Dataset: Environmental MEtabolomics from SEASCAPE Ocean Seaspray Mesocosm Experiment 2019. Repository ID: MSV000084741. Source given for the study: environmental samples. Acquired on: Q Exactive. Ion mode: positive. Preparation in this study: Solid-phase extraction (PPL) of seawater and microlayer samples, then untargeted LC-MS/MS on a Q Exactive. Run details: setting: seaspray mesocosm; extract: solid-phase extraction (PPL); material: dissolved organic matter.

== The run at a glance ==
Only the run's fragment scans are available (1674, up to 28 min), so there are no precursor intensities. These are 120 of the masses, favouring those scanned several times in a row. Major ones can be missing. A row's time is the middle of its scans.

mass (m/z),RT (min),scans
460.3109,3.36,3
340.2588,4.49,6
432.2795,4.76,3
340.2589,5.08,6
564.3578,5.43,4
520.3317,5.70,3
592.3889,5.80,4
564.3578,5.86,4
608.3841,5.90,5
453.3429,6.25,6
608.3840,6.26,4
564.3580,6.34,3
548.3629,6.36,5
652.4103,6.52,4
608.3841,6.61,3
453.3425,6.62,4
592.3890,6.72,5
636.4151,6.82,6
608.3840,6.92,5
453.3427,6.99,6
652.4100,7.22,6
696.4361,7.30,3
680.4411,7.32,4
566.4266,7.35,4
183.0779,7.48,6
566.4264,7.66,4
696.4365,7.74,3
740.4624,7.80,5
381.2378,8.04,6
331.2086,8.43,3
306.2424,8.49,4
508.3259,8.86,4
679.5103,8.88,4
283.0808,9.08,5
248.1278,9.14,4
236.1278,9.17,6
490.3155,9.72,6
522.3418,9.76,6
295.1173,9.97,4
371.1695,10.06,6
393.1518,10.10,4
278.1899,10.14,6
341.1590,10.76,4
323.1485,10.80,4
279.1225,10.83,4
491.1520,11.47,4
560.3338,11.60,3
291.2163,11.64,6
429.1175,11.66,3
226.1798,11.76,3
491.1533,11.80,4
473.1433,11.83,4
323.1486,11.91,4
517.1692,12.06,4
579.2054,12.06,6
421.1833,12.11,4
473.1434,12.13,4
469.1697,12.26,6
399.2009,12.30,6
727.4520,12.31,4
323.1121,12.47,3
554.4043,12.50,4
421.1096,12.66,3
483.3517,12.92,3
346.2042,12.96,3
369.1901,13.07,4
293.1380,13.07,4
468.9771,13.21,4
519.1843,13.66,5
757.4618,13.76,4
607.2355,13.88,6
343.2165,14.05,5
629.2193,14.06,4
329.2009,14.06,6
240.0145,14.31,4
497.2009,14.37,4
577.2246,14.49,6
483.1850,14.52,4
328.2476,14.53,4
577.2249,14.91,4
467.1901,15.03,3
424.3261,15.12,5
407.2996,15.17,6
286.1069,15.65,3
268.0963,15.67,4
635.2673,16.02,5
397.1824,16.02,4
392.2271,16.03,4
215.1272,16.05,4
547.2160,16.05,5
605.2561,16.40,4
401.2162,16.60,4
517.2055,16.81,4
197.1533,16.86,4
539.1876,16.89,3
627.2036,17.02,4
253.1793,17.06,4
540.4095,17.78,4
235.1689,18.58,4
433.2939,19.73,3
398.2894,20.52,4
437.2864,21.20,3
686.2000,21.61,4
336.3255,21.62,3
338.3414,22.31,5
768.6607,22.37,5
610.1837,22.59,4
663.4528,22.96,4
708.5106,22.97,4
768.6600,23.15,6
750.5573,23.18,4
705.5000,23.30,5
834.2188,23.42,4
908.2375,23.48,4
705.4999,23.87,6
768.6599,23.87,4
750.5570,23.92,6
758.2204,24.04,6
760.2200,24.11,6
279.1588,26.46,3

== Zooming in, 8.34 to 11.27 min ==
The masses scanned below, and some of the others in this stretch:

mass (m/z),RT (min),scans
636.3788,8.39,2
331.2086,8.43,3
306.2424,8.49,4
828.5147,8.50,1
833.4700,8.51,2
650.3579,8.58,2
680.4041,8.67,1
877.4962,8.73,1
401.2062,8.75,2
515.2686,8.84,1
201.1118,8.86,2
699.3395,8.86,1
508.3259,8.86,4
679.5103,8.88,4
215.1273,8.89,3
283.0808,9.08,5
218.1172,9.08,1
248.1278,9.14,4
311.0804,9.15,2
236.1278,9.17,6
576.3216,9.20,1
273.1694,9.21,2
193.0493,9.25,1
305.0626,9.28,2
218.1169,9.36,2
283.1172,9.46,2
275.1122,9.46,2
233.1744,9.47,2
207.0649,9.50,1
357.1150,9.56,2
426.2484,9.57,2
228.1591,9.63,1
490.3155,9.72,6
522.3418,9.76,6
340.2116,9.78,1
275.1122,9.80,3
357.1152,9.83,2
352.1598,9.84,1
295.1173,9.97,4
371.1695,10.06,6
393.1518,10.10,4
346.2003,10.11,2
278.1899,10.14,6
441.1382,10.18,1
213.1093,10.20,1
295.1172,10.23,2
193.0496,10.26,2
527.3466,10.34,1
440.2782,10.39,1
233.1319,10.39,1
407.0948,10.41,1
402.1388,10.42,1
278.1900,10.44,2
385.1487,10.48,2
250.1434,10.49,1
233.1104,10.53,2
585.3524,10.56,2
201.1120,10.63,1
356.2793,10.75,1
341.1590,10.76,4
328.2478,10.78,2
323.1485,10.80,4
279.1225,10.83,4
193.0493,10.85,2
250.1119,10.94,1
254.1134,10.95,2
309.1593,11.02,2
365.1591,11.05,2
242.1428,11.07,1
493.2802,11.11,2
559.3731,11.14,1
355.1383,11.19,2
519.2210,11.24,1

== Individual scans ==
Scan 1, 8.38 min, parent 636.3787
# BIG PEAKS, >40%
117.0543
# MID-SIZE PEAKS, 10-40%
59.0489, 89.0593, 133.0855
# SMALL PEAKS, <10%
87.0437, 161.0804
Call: Likely COC(=O)COCCOCCOCCOCCOCCOCCOCCOCCOCCOCCOCCOCCO (C27H54O15, [M+NH4]+). (p = 0.74). Class: Carboxylic acids and derivatives.
Structure candidates for C27H54O15 [M+NH4]+, most likely first:
- COC(=O)COCCOCCOCCOCCOCCOCCOCCOCCOCCOCCOCCOCCO, p=74%
- O=C(O)CCOCCOCCOCCOCCOCCOCCOCCOCCOCCOCCOCCOCCO, p=6%
- something else, p=20%

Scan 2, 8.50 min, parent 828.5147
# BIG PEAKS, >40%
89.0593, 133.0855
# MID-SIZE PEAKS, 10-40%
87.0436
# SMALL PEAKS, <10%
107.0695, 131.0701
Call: Likely OCCOCCOCCOCCOCCOCCOCCOCCOCCOCCOCCOCCOCCOCCOCCOCCOCCOCCO (C36H74O19, [M+NH4]+). (p = 0.70). Class: Organooxygen compounds.
Structure candidates for C36H74O19 [M+NH4]+, most likely first:
- OCCOCCOCCOCCOCCOCCOCCOCCOCCOCCOCCOCCOCCOCCOCCOCCOCCOCCO, p=70%
- something else, p=30%

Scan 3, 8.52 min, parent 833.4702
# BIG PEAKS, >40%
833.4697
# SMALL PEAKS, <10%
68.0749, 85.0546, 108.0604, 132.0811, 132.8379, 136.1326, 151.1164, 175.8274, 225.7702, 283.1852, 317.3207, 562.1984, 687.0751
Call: Appears at about the same time as scan 2, and together they fit one molecule, C36H74O19, as [M+NH4]+ there and [M+Na]+ here. That would make the ion C36H74NaO19+.

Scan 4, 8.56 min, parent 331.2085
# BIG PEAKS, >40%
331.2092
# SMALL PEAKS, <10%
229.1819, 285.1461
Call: Ion formula C15H32NaO6+; adduct and structure open. Another ion of the same compound would help confirm this.

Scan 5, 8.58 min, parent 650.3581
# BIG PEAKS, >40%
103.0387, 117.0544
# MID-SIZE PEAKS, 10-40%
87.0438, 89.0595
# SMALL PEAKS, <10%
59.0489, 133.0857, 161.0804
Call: Likely COC(=O)COCCOCCOCCOCCOCCOCCOCCOCCOCCOCCOCCOCC(=O)O (C27H52O16, [M+NH4]+). (p = 0.71). Class: Carboxylic acids and derivatives.
Structure candidates for C27H52O16 [M+NH4]+, most likely first:
- COC(=O)COCCOCCOCCOCCOCCOCCOCCOCCOCCOCCOCCOCC(=O)O, p=71%
- something else, p=29%

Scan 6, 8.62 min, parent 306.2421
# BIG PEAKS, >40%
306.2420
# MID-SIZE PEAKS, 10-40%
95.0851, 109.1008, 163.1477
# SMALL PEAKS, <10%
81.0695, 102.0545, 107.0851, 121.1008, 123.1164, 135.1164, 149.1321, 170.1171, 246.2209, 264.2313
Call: Ion formula C19H32NO2+; adduct and structure open. (p = 0.99)

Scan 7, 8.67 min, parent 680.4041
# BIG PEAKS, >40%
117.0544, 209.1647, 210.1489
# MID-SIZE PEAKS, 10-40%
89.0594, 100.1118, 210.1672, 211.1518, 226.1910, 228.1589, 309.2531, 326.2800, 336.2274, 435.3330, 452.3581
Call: Best ion formula, uncertain: C29H62NO16+. (p = 0.85)

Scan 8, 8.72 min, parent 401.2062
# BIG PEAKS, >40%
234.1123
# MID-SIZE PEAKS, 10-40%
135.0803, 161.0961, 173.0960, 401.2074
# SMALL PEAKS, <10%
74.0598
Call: Ion C22H29N2O5+, likely [M+H]+ of C22H28N2O5; structure open. (p = 0.88).
Structure candidates for C22H28N2O5 [M+H]+, most likely first:
- CC(Cc1ccc(OCC2CNC(=O)O2)cc1)NCC(O)COc1ccccc1 (in silico), p=20%
- something else, p=80%

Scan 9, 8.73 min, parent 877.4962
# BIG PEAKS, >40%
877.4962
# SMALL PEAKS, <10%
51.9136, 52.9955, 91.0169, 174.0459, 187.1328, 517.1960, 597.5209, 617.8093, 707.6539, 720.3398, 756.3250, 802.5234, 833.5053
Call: Mass differences fit CO2 to 833.5053. Best ion formula, uncertain: C38H78NaO20+. Another ion of the same compound would help confirm this.

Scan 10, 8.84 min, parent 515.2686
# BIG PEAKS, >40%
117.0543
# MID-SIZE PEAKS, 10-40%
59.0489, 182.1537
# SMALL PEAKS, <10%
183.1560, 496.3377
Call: Best ion formula, uncertain: C22H43O13+. (p = 0.54).
Structure candidates for C22H42O13 [M+H]+, most likely first:
- O=C(O)CCOCCOCCOCCOCCOCCOCCOCCOCCOCCC(=O)O, p=40%
- something else, p=60%

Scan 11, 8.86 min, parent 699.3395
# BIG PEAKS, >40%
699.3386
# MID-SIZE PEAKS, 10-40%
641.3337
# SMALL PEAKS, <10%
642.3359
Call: Ion C29H56NaO17+, likely [M+Na]+ of C29H56O17; structure open. (p = 0.82). Class: Carboxylic acids and derivatives.
Structure candidates for C29H56O17 [M+Na]+, most likely first:
- COC(=O)COCCOCCOCCOCCOCCOCCOCCOCCOCCOCCOCCOCCOCC(=O)O, p=45%
- something else, p=55%

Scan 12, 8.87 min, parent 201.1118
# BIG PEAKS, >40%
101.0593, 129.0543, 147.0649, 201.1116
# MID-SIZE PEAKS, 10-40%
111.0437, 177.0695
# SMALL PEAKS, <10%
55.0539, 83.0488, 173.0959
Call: Ion formula C10H17O4+; adduct and structure open. (p = 1.00)

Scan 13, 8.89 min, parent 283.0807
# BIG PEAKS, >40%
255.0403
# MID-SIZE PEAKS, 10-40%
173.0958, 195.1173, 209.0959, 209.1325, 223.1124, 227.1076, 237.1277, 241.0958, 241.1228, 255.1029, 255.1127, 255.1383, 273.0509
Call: Ion formula C13H15O7+; adduct and structure open. This scan alone may not settle the call.

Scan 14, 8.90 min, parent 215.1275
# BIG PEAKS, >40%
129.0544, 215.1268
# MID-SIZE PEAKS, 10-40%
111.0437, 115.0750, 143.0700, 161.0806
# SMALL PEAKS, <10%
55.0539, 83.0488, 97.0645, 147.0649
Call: Ion formula C11H19O4+; adduct and structure open. (p = 0.99)

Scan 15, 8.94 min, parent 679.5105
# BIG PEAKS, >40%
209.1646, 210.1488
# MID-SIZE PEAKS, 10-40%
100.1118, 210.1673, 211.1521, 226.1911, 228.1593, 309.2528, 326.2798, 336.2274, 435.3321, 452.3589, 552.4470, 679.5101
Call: Tentatively O=C1CCCCC(=O)NCCCCCCNC(=O)CCCCC(=O)NCCCCCCNC(=O)CCCCC(=O)NCCCCCCN1 or a related isomer (C36H66N6O6, [M+H]+). (p = 0.50). Class: Lactams. This scan alone may not settle the call.
Structure candidates for C36H66N6O6 [M+H]+, most likely first:
- O=C1CCCCC(=O)NCCCCCCNC(=O)CCCCC(=O)NCCCCCCNC(=O)CCCCC(=O)NCCCCCCN1, p=29%
- something else, p=71%

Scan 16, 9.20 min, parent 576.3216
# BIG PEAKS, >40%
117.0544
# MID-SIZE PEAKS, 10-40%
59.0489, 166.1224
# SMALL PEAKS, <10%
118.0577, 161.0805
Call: [M+NH4]+ of C24H46O14; best candidate, uncertain: COC(=O)COCCOCCOCCOCCOCCOCCOCCOCCOCCOCC(=O)OC. (p = 0.57). Class: Carboxylic acids and derivatives.
Structure candidates for C24H46O14 [M+NH4]+, most likely first:
- COC(=O)COCCOCCOCCOCCOCCOCCOCCOCCOCCOCC(=O)OC, p=57%
- O=C(O)CCOCCOCCOCCOCCOCCOCCOCCOCCOCCOCCC(=O)O, p=8%
- something else, p=35%

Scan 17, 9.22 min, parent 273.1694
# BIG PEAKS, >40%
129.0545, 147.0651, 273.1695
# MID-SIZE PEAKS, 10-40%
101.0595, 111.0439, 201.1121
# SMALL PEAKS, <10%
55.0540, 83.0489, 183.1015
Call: Ion formula C14H25O5+; adduct and structure open. (p = 0.98)

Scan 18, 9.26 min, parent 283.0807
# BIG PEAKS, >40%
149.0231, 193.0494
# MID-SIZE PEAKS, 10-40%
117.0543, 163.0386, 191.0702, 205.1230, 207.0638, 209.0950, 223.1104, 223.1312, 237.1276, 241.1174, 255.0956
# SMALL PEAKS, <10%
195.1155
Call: Ion C13H15O7+, likely [M+H]+ of C13H14O7; structure open. (p = 0.91) Class: Benzene and substituted derivatives.

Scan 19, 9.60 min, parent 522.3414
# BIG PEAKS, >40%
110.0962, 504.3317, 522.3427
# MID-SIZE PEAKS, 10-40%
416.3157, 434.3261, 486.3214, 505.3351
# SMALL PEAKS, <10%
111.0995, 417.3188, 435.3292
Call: Best ion formula, uncertain: C29H48NO7+. (p = 0.70)

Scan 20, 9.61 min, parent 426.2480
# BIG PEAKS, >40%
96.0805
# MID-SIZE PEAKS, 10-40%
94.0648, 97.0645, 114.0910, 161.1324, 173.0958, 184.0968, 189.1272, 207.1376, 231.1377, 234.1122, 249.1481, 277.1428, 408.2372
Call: Ion formula C22H36NO7+; adduct and structure open. (p = 0.93)

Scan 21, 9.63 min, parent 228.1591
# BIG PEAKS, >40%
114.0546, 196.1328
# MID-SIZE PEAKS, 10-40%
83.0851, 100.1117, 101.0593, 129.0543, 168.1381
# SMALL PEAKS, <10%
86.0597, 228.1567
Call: Ion C12H22NO3+, likely [M+H]+ of C12H21NO3; structure open. (p = 0.99). Class: Fatty Acyls.
Structure candidates for C12H21NO3 [M+H]+, most likely first:
- COC(=O)CCCC(=O)NC1CCCCC1 (in silico), p=16%
- something else, p=84%

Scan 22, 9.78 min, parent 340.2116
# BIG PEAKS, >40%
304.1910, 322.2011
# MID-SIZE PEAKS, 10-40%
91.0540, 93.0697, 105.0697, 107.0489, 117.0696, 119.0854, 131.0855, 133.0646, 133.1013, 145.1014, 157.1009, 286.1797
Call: Ion formula C18H30NO5+; adduct and structure open. (p = 1.00)

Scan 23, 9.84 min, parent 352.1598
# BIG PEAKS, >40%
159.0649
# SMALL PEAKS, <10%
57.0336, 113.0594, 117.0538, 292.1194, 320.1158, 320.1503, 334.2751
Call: Ion C14H26NO9+, likely [M+NH4]+ of C14H22O9; structure open. (p = 0.95).
Structure candidates for C14H22O9 [M+NH4]+, most likely first:
- [2-acetyloxy-3-(2,3-diacetyloxypropoxy)propyl] acetate, CC(=O)OCC(COCC(COC(C)=O)OC(C)=O)OC(C)=O, p=45%
- CC(=O)OCC(COC(C)=O)OC(COC(C)=O)COC(C)=O, p=13%
- CC(=O)OCC(COC(C)=O)OCC(COC(C)=O)OC(C)=O, p=9%
- something else, p=33%

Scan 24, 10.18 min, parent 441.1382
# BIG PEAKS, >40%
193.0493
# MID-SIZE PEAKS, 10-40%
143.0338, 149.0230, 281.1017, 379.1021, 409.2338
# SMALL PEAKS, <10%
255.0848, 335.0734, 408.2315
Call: Ion C20H25O11+, likely [M+H]+ of C20H24O11; structure open. (p = 0.88)

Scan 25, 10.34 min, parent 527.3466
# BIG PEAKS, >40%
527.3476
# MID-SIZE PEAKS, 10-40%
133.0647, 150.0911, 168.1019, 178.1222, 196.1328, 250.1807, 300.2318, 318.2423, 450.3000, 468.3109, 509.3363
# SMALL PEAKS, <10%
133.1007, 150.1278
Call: Ion formula C31H47N2O5+; adduct and structure open. (p = 0.98)

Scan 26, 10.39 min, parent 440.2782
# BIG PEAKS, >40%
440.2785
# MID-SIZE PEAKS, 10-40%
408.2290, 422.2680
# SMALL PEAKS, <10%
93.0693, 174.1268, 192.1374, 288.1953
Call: Best ion formula, uncertain: C27H38NO4+. (p = 0.74)

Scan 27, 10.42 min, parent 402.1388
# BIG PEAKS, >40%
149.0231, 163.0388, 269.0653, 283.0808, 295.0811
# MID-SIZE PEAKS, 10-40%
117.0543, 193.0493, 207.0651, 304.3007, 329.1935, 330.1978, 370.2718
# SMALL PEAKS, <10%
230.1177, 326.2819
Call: Ion formula C17H24NO10+; adduct and structure open. (p = 0.99)

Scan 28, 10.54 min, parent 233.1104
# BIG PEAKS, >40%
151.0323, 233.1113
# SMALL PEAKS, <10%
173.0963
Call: Ion C13H17N2S+, likely [M+H]+ of C13H16N2S; structure open. (p = 0.94).
Structure candidates for C13H16N2S [M+H]+, most likely first:
- N-Cyclohexyl-1,3-benzothiazol-2-amine, c1ccc2sc(NC3CCCCC3)nc2c1, p=32%
- something else, p=68%

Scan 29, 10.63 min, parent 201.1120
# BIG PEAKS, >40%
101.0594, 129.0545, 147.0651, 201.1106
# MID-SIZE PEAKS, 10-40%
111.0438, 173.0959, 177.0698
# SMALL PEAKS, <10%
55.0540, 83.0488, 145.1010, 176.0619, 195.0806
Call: Ion formula C10H17O4+; adduct and structure open. (p = 1.00)

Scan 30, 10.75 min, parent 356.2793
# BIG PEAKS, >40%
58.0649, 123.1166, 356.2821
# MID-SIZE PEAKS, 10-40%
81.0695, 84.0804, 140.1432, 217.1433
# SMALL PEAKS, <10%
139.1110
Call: Fragments with one fitting formula: 140.1432 C9H18N+, 123.1166 C9H15+, 84.0804 C5H10N+, 81.0695 C6H9+, 58.0649 C3H8N+. Ranked ion formulas (unconfirmed): C20H38NO4+, score 0.88.

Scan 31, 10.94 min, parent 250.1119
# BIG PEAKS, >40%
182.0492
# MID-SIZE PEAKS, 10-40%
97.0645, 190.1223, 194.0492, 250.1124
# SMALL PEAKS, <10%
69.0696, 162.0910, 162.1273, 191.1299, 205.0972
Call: Mass differences fit C4H8 to 194.0492, C5H8 to 182.0492. Likely N-(3-methylbut-2-enyl)-2-methylsulfanyl-7H-purin-6-amine, CSc1nc(NCC=C(C)C)c2[nH]cnc2n1 (C11H15N5S, [M+H]+). (p = 0.74). Class: Imidazopyrimidines.
Structure candidates for C11H15N5S [M+H]+, most likely first:
- N-(3-methylbut-2-enyl)-2-methylsulfanyl-7H-purin-6-amine, CSc1nc(NCC=C(C)C)c2[nH]cnc2n1, p=74%
- something else, p=26%

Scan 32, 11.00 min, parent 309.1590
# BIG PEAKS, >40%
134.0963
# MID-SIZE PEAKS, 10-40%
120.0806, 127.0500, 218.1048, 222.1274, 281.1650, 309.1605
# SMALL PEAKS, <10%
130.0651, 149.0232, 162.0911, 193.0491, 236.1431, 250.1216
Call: Ion C19H21N2O2+, likely [M+H]+ of C19H20N2O2; structure open. (p = 0.98). Class: Carboxylic acids and derivatives.
Structure candidates for C19H20N2O2 [M+H]+, most likely first:
- 3,6-dibenzyl-1-methylpiperazine-2,5-dione, CN1C(=O)C(Cc2ccccc2)NC(=O)C1Cc1ccccc1 (in silico), p=16%
- CN1C(=O)C2CC3C=CC=CC3N2C(=O)C1Cc1ccccc1 (in silico), p=3%
- something else, p=81%

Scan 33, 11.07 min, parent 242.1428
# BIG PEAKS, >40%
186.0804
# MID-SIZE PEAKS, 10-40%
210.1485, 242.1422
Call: [M+H]+ of C10H19N5S: Terbutryn, CCNc1nc(NC(C)(C)C)nc(SC)n1. (p = 0.96). Class: Triazines.
Structure candidates for C10H19N5S [M+H]+, most likely first:
- Terbutryn, CCNc1nc(NC(C)(C)C)nc(SC)n1, p=96%
- something else, p=4%

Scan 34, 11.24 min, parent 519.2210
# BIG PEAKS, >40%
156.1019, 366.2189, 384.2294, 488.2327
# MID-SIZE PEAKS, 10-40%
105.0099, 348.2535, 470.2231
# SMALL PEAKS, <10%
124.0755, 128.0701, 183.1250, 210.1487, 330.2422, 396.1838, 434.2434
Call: Fragments with one fitting formula: 156.1019 C8H14NO2+, 128.0701 C6H10NO2+, 124.0755 C7H10NO+.

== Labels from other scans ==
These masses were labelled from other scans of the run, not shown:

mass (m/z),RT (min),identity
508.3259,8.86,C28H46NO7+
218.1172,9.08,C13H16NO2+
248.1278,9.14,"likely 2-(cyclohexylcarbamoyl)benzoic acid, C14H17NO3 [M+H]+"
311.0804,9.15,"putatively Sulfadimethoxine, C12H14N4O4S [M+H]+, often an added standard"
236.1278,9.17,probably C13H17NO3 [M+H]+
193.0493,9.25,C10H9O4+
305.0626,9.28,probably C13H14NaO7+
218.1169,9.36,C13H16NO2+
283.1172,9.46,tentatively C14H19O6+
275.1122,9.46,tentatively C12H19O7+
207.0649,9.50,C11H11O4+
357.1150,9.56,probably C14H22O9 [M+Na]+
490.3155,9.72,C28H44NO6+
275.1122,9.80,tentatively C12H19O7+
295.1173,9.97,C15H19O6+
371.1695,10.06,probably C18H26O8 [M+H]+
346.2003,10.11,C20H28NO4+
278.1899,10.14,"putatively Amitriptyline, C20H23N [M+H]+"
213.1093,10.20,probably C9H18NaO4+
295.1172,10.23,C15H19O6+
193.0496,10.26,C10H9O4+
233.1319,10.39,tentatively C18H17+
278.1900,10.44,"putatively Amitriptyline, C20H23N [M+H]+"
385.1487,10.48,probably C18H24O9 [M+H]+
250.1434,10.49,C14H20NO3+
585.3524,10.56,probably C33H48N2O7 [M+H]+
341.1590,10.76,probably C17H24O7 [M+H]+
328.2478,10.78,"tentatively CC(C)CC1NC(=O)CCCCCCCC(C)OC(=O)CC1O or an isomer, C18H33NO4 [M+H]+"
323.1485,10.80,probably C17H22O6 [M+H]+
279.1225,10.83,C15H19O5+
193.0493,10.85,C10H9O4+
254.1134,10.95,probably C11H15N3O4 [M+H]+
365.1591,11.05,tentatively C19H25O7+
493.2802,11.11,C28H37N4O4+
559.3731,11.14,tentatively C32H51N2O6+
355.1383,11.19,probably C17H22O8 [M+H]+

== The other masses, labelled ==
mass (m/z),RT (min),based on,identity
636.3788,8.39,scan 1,"likely COC(=O)COCCOCCOCCOCCOCCOCCOCCOCCOCCOCCOCCOCCO, C27H54O15 [M+NH4]+, usually a lab contaminant"
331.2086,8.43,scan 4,probably C15H32NaO6+
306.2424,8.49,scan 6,C19H32NO2+
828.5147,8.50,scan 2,"likely OCCOCCOCCOCCOCCOCCOCCOCCOCCOCCOCCOCCOCCOCCOCCOCCOCCOCCO, C36H74O19 [M+NH4]+, usually a lab contaminant"
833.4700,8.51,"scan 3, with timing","probably [M+Na]+ of the molecule that gives 828.5147 (C36H74O19), usually a lab contaminant"
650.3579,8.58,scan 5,"likely COC(=O)COCCOCCOCCOCCOCCOCCOCCOCCOCCOCCOCCOCC(=O)O, C27H52O16 [M+NH4]+, usually a lab contaminant"
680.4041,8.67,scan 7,tentatively C29H62NO16+
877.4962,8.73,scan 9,tentatively C38H78NaO20+
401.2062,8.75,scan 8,probably C22H28N2O5 [M+H]+
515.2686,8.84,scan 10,tentatively C22H43O13+
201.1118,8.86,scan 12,C10H17O4+
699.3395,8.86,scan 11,probably C29H56O17 [M+Na]+
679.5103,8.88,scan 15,"tentatively O=C1CCCCC(=O)NCCCCCCNC(=O)CCCCC(=O)NCCCCCCNC(=O)CCCCC(=O)NCCCCCCN1 or an isomer, C36H66N6O6 [M+H]+, usually a lab contaminant"
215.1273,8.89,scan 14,C11H19O4+
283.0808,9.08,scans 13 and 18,probably C13H14O7 [M+H]+
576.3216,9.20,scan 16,"tentatively COC(=O)COCCOCCOCCOCCOCCOCCOCCOCCOCCOCC(=O)OC, C24H46O14 [M+NH4]+, usually a lab contaminant"
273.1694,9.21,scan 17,C14H25O5+
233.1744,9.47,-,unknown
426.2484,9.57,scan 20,C22H36NO7+
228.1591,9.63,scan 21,probably C12H21NO3 [M+H]+
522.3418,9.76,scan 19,tentatively C29H48NO7+
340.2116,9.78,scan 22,C18H30NO5+
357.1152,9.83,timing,probably [M+Na]+ of the molecule that gives 352.1598 (C14H22O9)
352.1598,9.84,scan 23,probably C14H22O9 [M+NH4]+
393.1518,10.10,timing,probably [M+Na]+ of the molecule that gives 371.1695 (C18H26O8)
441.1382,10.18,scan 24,probably C20H24O11 [M+H]+
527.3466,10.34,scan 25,C31H47N2O5+
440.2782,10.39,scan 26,tentatively C27H38NO4+
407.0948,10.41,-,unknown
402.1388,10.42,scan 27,C17H24NO10+
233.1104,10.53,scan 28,probably C13H16N2S [M+H]+
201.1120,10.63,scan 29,C10H17O4+
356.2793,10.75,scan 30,unknown
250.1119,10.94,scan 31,"likely N-(3-methylbut-2-enyl)-2-methylsulfanyl-7H-purin-6-amine, C11H15N5S [M+H]+"
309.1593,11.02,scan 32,probably C19H20N2O2 [M+H]+
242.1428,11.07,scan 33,"Terbutryn, C10H19N5S [M+H]+"
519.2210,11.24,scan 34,unknown

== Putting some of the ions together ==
- At 8.50 min, 2 masses probably come from one molecule, likely OCCOCCOCCOCCOCCOCCOCCOCCOCCOCCOCCOCCOCCOCCOCCOCCOCCOCCO (C36H74O19), usually a lab contaminant: 828.5147 [M+NH4]+ and 833.4700 [M+Na]+.
- At 9.84 min, 2 masses probably come from one molecule, C14H22O9: 352.1598 [M+NH4]+ and 357.1152 [M+Na]+.
- At 10.06 min, 2 masses probably come from one molecule, C18H26O8: 371.1695 [M+H]+ and 393.1518 [M+Na]+.